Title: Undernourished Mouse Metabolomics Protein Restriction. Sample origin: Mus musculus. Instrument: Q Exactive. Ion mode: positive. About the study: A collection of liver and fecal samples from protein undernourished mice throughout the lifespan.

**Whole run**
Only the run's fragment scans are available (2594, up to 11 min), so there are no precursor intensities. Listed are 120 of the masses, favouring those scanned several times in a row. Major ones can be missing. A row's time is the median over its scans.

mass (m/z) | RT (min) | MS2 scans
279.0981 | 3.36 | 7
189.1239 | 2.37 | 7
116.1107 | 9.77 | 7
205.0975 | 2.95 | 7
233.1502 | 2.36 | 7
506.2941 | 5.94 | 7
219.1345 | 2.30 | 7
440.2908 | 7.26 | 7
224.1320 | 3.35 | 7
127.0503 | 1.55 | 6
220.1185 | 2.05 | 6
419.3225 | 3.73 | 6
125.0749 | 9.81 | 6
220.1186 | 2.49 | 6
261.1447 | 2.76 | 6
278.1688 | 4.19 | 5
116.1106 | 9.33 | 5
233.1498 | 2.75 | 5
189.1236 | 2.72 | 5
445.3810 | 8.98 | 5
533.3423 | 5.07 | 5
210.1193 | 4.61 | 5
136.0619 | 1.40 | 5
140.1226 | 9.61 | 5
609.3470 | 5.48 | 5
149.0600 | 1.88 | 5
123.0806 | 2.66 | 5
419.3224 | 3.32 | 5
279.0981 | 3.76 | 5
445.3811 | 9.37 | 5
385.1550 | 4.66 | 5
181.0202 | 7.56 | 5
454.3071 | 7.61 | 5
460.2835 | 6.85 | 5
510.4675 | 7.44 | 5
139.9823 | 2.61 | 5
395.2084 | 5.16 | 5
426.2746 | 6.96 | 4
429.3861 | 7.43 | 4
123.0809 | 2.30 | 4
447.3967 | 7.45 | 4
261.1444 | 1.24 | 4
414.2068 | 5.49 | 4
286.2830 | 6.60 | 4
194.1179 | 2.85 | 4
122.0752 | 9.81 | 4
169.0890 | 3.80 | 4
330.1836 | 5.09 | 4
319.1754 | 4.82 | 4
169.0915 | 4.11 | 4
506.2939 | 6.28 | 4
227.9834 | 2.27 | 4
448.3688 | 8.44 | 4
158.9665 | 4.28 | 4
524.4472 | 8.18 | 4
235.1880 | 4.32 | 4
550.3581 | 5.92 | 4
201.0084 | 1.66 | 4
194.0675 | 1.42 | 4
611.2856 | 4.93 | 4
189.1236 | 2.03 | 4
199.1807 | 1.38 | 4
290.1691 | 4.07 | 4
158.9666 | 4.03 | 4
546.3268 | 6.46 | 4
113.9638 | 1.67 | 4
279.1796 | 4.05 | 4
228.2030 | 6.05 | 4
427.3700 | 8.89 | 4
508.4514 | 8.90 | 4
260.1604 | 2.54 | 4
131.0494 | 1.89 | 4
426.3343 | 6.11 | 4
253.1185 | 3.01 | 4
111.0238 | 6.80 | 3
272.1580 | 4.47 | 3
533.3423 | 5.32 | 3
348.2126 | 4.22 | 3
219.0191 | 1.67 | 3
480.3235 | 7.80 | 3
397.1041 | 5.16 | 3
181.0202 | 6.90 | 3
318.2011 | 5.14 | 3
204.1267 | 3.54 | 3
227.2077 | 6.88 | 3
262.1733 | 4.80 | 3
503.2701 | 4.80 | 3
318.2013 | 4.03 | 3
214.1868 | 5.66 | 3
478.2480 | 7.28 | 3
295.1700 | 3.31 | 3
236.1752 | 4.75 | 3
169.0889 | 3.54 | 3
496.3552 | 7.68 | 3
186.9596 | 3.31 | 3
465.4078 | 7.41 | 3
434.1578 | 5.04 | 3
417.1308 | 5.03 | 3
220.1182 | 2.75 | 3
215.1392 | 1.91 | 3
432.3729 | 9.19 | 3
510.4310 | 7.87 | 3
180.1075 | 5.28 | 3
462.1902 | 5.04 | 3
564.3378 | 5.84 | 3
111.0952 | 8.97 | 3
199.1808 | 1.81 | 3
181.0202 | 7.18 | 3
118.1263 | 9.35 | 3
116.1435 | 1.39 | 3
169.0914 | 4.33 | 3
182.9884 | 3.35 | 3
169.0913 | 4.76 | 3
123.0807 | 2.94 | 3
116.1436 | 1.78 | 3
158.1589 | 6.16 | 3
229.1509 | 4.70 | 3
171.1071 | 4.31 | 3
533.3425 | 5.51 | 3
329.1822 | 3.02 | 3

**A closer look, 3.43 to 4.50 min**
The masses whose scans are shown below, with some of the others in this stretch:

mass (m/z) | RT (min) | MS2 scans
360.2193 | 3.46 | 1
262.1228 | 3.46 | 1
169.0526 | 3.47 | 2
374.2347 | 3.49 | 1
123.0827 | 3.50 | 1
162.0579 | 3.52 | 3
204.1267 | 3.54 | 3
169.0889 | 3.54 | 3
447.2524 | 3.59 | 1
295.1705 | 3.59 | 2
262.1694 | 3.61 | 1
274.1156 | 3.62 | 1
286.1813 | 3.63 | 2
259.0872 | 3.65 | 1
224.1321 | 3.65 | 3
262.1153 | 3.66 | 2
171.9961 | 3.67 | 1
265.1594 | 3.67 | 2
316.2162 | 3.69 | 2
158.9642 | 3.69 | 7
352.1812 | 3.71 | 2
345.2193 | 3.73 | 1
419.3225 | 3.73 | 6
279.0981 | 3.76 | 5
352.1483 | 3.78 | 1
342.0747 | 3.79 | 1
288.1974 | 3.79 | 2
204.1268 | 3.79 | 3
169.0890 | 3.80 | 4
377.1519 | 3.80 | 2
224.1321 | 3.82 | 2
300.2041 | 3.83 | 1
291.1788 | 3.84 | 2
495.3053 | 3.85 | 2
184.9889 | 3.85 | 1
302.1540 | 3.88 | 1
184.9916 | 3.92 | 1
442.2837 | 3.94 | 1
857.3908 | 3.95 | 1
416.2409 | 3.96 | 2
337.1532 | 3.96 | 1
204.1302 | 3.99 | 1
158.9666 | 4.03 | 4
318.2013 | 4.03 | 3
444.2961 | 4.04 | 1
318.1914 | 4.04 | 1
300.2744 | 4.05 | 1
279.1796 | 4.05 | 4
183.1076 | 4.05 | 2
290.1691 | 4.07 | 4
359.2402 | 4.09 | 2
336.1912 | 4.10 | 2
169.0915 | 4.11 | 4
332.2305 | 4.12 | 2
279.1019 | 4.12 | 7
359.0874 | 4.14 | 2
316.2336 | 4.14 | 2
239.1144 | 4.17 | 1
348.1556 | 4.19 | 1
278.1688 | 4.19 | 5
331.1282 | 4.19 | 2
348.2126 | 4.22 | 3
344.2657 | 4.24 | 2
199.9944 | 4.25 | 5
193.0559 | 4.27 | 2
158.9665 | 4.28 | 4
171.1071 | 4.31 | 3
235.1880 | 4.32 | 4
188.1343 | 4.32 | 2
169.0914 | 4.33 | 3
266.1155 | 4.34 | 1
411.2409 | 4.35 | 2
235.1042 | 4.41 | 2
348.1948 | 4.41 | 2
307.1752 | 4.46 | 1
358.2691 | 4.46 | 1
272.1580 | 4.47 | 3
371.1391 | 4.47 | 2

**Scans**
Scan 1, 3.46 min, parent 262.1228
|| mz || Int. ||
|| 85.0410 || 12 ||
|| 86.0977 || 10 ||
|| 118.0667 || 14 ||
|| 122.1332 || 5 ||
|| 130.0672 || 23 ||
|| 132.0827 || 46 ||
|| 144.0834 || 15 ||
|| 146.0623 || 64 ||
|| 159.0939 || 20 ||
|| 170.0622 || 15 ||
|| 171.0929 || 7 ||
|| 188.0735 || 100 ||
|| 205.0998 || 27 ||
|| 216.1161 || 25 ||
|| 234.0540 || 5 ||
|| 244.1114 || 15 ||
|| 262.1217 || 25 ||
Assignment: Mass differences fit H2O to 244.1114, CH2O2 to 216.1161. No formula scored well. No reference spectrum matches.

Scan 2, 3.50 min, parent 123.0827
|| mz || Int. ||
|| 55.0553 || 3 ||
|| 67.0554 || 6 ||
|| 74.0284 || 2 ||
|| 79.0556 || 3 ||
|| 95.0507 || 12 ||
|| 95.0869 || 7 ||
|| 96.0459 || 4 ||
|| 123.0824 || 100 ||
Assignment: Mass differences fit CO to 95.0869, C2H4 to 95.0507. No formula scored well. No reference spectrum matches.

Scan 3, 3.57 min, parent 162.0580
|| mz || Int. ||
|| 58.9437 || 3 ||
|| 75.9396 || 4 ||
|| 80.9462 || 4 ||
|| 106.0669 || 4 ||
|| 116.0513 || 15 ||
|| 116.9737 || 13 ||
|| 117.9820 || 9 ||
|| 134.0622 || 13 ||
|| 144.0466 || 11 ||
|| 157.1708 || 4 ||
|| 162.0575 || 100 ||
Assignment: Ion formula probably C6H12NO2S+. This spectrum alone may not be enough to confirm it.

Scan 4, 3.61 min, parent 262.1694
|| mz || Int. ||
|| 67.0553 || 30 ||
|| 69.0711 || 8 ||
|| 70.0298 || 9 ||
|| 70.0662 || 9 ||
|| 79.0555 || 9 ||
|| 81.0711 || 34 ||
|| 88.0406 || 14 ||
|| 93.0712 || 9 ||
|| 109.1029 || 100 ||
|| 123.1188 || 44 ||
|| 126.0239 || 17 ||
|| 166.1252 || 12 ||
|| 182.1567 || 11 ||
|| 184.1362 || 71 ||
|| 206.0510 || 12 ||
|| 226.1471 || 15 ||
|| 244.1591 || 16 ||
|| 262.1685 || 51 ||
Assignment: Mass differences fit H2O to 244.1591, 2 H2O to 226.1471. No formula scored well. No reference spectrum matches.

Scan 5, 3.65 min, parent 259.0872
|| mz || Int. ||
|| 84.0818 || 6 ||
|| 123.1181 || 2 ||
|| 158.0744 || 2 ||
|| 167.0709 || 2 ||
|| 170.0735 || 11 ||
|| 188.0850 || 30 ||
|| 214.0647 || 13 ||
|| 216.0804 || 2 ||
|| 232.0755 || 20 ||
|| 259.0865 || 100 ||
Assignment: Mass differences fit HCN to 232.0755, CH3NO to 214.0647. No formula scored well. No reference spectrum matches.

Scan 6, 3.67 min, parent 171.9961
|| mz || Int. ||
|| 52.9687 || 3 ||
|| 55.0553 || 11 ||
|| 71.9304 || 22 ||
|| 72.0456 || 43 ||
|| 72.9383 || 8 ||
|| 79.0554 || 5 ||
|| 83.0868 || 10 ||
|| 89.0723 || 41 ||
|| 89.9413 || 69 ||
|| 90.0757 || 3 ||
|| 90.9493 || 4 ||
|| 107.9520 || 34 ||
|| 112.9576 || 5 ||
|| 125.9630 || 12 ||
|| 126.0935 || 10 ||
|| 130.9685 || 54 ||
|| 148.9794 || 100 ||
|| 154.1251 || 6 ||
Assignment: Likely inorganic or metal-containing ion. (p = 0.80)

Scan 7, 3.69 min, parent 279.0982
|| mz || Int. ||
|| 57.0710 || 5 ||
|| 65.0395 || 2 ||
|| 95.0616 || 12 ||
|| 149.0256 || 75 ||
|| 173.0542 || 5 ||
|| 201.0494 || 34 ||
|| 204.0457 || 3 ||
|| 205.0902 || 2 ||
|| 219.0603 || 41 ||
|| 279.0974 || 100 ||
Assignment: Ion formula probably C13H15N2O5+. This spectrum alone may not be enough to confirm it.

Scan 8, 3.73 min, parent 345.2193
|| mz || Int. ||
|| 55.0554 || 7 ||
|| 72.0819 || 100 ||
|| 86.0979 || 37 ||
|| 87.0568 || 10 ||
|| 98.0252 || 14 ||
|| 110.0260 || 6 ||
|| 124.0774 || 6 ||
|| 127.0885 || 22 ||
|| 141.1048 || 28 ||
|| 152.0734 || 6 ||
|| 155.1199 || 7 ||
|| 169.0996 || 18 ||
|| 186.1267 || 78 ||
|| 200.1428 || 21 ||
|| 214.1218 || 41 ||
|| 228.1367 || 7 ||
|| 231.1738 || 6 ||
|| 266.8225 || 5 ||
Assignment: Ion formula probably C20H29N2O3+. A better scan would help confirm this.

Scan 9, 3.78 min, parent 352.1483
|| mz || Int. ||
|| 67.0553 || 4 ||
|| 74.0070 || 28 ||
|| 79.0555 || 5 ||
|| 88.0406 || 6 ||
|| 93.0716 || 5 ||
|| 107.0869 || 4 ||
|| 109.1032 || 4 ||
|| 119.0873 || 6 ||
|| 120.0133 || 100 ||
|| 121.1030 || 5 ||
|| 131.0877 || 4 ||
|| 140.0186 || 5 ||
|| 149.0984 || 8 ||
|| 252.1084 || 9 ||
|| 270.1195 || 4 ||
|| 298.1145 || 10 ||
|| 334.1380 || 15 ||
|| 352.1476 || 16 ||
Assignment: Ion formula probably C17H20F2N3O3+. A better scan would help confirm this. (p = 0.68).
Peak formulas, by exact mass:
- 79.0555: C3H8FO+
- 93.0716: C4H10FO+
- 107.0869: C5H12FO+
- 119.0873: C6H12FO+
- 121.1030: C6H14FO+
- 298.1145: C17H14F2N3+ (loss of 3 H2O)
- 352.1476: precursor

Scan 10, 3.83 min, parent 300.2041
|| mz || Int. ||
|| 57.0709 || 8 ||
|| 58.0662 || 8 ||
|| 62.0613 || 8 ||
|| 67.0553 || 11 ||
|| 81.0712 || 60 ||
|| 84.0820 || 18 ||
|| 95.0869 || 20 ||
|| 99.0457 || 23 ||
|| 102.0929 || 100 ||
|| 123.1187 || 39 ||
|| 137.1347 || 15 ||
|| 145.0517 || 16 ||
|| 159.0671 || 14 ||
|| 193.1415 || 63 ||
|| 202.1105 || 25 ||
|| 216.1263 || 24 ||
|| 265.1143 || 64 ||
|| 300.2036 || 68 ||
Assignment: Ion formula probably C13H26N5O3+. This spectrum alone may not be enough to confirm it.

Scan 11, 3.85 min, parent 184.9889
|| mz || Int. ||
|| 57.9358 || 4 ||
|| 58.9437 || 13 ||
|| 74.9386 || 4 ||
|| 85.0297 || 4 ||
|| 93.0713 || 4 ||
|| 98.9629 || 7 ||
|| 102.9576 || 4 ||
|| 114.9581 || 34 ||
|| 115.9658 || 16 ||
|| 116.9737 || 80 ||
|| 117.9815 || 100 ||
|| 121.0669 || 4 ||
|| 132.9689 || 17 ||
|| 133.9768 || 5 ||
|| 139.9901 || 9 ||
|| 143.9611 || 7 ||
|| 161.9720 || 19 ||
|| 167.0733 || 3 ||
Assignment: Likely inorganic or metal-containing ion. (p = 0.80)

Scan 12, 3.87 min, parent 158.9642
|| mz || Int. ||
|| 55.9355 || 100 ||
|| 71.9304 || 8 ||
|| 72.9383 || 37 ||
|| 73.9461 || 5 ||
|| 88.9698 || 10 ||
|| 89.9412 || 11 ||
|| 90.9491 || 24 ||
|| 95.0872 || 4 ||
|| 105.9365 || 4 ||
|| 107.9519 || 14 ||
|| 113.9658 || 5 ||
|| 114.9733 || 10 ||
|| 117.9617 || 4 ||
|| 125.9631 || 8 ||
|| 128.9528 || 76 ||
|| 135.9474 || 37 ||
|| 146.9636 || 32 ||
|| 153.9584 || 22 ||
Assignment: Likely salt cluster ion. (p = 0.80)

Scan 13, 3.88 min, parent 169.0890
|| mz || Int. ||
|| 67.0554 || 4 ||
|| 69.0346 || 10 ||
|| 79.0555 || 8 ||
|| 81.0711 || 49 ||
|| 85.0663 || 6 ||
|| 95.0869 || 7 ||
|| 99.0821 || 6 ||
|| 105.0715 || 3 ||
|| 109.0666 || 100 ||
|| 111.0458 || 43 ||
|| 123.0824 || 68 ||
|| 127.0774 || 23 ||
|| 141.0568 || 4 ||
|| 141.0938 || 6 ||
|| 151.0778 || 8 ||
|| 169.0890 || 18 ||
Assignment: Mass differences fit C2H2O to 127.0774, CH2O2 to 123.0824, C2H4O2 to 109.0666. No formula scored well. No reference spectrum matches.

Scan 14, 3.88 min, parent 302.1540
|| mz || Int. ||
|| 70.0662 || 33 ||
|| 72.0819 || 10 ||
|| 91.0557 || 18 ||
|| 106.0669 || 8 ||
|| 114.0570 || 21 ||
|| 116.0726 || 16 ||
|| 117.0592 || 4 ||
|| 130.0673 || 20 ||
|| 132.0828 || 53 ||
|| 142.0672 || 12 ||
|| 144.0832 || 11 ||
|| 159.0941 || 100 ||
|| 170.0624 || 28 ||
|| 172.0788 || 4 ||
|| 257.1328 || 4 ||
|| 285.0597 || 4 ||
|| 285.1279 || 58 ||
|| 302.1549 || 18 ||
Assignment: Ion formula probably C13H24N3O3S+. This ion alone may not settle the call. (p = 0.76).
Peak formulas, by exact mass:
- 144.0832: C7H14NS+
- 159.0941: C7H15N2S+
- 170.0624: C8H12NOS+
- 172.0788: C8H14NOS+
- 257.1328: C12H21N2O2S+ (loss of CH3NO)
- 285.1279: C13H21N2O3S+ (loss of NH3)
- 302.1549: precursor

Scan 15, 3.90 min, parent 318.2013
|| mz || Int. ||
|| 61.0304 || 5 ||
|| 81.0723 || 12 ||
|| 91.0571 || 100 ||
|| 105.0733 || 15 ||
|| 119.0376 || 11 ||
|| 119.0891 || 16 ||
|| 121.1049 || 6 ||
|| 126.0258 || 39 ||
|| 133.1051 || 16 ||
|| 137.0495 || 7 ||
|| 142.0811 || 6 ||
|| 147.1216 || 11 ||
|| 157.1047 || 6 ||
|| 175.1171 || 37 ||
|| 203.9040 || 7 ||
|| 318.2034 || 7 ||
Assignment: Ion formula probably C14H28N3O5+. A better scan would help confirm this. Some main peaks are unassigned, so the spectrum may be mixed.

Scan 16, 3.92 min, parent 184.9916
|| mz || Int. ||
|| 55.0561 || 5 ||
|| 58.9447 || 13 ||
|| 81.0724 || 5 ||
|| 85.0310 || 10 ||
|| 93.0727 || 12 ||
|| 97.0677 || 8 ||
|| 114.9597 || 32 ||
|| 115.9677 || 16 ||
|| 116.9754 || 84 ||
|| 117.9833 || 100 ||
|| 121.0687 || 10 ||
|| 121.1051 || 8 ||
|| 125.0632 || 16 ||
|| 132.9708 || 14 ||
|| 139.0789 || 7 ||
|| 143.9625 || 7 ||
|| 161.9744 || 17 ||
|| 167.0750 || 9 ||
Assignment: Likely inorganic or metal-containing ion. (p = 0.80)

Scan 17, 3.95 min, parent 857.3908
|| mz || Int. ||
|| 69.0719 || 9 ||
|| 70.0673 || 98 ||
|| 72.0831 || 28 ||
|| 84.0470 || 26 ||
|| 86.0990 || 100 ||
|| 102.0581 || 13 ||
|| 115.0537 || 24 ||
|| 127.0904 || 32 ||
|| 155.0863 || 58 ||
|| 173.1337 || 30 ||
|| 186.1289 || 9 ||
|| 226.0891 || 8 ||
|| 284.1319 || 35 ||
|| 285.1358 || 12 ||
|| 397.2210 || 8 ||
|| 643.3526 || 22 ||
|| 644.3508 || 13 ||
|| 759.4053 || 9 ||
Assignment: Ion formula probably C36H57N8O16+. This ion alone may not settle the call. Some main peaks are unassigned, so the spectrum may be mixed.

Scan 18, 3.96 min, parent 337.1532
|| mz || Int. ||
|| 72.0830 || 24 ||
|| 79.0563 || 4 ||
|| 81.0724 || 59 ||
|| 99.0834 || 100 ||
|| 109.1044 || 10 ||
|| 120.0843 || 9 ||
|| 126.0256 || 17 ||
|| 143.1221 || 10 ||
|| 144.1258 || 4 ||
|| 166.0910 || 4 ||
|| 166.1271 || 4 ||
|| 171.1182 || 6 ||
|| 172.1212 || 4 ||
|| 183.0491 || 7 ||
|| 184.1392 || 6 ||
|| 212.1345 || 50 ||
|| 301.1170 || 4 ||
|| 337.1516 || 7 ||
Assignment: Ion formula probably C15H26KN2O4+. This ion alone may not settle the call. Some main peaks are unassigned, so the spectrum may be mixed.

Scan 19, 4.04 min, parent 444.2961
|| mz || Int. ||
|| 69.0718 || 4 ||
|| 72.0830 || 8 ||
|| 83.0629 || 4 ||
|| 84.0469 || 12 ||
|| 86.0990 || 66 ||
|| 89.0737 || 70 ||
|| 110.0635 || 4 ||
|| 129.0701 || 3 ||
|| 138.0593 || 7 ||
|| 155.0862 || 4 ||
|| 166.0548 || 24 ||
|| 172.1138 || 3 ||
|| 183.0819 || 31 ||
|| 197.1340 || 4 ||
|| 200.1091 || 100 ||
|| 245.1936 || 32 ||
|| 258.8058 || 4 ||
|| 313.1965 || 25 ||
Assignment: Ion formula probably C23H42NO7+. This spectrum alone may not be enough to confirm it. Some main peaks are unassigned, so the spectrum may be mixed.

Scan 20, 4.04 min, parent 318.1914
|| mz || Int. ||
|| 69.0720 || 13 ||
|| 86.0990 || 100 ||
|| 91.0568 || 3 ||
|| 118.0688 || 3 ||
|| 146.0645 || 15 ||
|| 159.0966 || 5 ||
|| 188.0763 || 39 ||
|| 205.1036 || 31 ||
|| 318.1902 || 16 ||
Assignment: Ion formula probably C15H28NO6+. This spectrum alone may not be enough to confirm it. Some main peaks are unassigned, so the spectrum may be mixed.

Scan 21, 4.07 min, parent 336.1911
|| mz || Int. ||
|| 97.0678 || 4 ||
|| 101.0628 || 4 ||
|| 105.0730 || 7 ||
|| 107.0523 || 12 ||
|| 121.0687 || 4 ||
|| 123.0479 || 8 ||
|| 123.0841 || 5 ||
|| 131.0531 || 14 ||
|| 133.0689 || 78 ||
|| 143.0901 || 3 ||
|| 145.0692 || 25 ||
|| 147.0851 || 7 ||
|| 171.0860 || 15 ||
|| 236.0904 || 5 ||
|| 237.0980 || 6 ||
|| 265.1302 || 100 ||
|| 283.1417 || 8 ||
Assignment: Ion formula probably C17H26N3O4+. A better scan would help confirm this. Some main peaks are unassigned, so the spectrum may be mixed.

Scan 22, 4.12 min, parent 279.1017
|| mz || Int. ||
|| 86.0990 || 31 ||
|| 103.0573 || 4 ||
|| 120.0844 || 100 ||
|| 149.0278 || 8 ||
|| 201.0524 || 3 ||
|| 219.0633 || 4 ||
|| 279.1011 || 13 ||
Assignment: Ion formula probably C10H19N2O5S+. This spectrum alone may not be enough to confirm it. (p = 0.70).
Candidates for C10H18N2O5S [M+H]+, with the chance of each:
- Met-Glu, CSCCC(N)C(=O)NC(CCC(=O)O)C(=O)O, p=0.32
- none of these, p=0.68
Peak formulas, by exact mass:
- 103.0573: C5H11S+
- 120.0844: C5H14NS+
- 279.1011: precursor

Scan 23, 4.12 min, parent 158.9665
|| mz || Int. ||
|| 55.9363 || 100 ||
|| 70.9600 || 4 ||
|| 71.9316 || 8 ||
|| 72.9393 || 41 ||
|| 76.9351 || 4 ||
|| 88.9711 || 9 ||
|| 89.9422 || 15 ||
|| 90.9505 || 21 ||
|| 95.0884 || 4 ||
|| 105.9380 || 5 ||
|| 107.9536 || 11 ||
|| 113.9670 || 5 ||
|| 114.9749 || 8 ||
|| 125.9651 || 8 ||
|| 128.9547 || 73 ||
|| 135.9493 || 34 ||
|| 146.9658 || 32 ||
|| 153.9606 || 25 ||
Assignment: Likely salt cluster ion. (p = 0.80)

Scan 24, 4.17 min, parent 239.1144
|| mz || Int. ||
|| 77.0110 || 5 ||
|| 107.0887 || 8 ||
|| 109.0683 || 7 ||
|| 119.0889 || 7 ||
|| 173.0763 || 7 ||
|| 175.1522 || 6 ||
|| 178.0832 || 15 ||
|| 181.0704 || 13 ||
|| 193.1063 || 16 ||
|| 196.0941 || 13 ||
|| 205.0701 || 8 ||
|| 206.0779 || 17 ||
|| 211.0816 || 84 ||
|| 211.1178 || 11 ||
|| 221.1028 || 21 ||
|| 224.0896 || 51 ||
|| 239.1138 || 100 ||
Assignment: Mass differences fit H2O to 221.1028. Candidate ion formulas, none certain: C10H15N4O3+, score 0.66. Top candidate: [M+H]+ of C10H14N4O3. Under C10H15N4O3+: assigned ions: 221.1028 C10H13N4O2+, 211.0816 C8H11N4O3+. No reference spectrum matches.

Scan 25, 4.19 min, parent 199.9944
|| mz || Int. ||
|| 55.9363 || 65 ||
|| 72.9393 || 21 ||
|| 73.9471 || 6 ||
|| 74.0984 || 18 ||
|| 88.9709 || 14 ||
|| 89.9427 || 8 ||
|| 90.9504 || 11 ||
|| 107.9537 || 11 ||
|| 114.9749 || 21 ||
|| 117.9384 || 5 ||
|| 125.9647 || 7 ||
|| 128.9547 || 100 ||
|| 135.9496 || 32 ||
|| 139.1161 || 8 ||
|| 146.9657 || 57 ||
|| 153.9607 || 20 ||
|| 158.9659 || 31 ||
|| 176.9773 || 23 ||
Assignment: Likely inorganic or metal-containing ion. (p = 0.80)

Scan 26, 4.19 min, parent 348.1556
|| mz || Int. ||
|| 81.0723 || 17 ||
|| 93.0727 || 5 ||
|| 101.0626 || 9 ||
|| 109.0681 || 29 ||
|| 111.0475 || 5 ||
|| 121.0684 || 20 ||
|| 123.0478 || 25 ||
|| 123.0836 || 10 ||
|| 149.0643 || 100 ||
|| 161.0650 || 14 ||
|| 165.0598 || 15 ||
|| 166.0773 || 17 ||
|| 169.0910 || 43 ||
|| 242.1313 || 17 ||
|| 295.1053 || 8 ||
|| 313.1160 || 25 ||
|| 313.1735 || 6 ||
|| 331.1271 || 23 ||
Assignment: Ion formula probably C17H22N3O5+. Some main peaks are unassigned, so the spectrum may be mixed.

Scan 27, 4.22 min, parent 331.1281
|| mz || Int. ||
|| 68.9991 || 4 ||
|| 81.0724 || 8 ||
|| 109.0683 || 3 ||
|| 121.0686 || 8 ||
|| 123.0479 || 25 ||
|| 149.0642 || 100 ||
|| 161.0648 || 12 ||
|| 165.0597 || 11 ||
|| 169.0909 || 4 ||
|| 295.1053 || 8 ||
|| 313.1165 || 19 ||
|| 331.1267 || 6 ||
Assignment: Mass differences fit H2O to 313.1165. Candidate ion formulas, none certain: C18H20FN2OS+, score 0.51. Top candidate: [M+H]+ of C18H19FN2OS. Under C18H20FN2OS+: fragment formulas: 313.1165 C18H18FN2S+, 121.0686 C5H13OS+. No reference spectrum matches.

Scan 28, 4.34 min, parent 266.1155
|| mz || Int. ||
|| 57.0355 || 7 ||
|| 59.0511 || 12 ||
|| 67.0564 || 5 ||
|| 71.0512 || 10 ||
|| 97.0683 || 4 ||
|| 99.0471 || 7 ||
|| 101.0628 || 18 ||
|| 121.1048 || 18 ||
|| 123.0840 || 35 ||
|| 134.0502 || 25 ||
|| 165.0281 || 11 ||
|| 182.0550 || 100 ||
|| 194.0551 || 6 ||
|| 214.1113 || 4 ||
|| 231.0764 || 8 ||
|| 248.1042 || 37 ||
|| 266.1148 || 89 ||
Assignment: Ion formula probably C12H21KNO3+. This ion alone may not settle the call. Some main peaks are unassigned, so the spectrum may be mixed.

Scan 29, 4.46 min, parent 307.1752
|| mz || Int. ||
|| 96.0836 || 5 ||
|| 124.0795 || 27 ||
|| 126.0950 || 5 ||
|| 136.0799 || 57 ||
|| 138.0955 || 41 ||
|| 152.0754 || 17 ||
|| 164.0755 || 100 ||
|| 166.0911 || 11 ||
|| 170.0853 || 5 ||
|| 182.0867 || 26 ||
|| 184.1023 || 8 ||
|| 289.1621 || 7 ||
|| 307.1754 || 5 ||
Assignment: Ion formula probably C14H27O7+. This ion alone may not settle the call. Some main peaks are unassigned, so the spectrum may be mixed.

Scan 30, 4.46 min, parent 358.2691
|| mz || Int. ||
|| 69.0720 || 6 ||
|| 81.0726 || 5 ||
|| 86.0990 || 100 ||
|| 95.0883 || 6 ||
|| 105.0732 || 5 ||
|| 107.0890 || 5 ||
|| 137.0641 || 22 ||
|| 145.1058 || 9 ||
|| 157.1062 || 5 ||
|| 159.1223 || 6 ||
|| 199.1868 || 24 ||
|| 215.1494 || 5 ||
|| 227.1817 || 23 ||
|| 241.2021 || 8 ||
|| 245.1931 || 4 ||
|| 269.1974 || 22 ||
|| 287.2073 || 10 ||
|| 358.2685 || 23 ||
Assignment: Ion formula probably C18H36N3O4+. A better scan would help confirm this. Some main peaks are unassigned, so the spectrum may be mixed.

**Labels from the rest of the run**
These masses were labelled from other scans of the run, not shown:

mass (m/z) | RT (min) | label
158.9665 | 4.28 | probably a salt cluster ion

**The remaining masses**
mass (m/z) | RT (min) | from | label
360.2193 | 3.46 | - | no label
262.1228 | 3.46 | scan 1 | no label
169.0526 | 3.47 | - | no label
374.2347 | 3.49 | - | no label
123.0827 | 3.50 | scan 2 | no label
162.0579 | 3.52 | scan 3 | tentatively C6H12NO2S+
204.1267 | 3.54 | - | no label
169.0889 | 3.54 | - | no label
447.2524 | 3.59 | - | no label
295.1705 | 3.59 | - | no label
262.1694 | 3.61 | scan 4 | no label
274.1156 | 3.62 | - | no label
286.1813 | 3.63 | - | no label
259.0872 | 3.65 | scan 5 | no label
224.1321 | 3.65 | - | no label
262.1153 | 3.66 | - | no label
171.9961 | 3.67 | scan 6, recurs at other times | probably an inorganic or metal-containing ion (perhaps background, or a peak's tail)
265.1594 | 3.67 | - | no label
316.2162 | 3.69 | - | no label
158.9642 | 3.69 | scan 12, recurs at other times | probably a salt cluster ion (perhaps background, or a peak's tail)
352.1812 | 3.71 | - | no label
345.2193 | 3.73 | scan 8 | tentatively C20H29N2O3+
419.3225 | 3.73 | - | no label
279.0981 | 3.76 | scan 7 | tentatively C13H15N2O5+
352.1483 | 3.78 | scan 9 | tentatively C17H20F2N3O3+
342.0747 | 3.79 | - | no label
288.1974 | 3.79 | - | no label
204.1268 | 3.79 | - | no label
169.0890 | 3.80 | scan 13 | no label
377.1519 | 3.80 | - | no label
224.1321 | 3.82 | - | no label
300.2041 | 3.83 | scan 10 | tentatively C13H26N5O3+
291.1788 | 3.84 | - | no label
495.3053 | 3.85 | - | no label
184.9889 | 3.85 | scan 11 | probably an inorganic or metal-containing ion
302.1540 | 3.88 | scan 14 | tentatively C13H24N3O3S+
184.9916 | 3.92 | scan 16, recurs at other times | probably an inorganic or metal-containing ion (perhaps background, or a peak's tail)
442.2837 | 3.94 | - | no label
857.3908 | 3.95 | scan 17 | tentatively C36H57N8O16+ (the spectrum may be mixed)
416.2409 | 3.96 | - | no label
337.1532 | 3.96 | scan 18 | tentatively C15H26KN2O4+ (the spectrum may be mixed)
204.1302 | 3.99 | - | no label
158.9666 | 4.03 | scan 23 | probably a salt cluster ion
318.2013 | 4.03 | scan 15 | tentatively C14H28N3O5+ (the spectrum may be mixed)
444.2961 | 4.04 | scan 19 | tentatively C23H42NO7+ (the spectrum may be mixed)
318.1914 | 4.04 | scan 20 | tentatively C15H28NO6+ (the spectrum may be mixed)
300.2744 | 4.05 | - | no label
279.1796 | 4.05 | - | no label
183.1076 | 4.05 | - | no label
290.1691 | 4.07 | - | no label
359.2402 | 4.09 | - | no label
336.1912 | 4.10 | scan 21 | tentatively C17H26N3O4+ (the spectrum may be mixed)
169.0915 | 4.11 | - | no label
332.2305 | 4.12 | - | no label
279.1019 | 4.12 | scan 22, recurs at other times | tentatively C10H19N2O5S+ (perhaps background, or a peak's tail)
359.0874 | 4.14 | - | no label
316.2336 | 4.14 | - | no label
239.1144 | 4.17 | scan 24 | no label
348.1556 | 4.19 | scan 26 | tentatively C17H22N3O5+ (the spectrum may be mixed)
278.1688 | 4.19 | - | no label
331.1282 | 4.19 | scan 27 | no label
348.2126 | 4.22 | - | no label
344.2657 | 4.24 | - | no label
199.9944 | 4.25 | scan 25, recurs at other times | probably an inorganic or metal-containing ion (perhaps background, or a peak's tail)
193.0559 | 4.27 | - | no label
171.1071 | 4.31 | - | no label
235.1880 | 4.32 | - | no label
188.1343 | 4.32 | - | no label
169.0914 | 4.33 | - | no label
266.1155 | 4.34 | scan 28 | tentatively C12H21KNO3+ (the spectrum may be mixed)
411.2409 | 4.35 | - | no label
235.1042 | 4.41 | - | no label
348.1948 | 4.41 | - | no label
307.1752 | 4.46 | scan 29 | tentatively C14H27O7+ (the spectrum may be mixed)
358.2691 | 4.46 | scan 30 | tentatively C18H36N3O4+ (the spectrum may be mixed)
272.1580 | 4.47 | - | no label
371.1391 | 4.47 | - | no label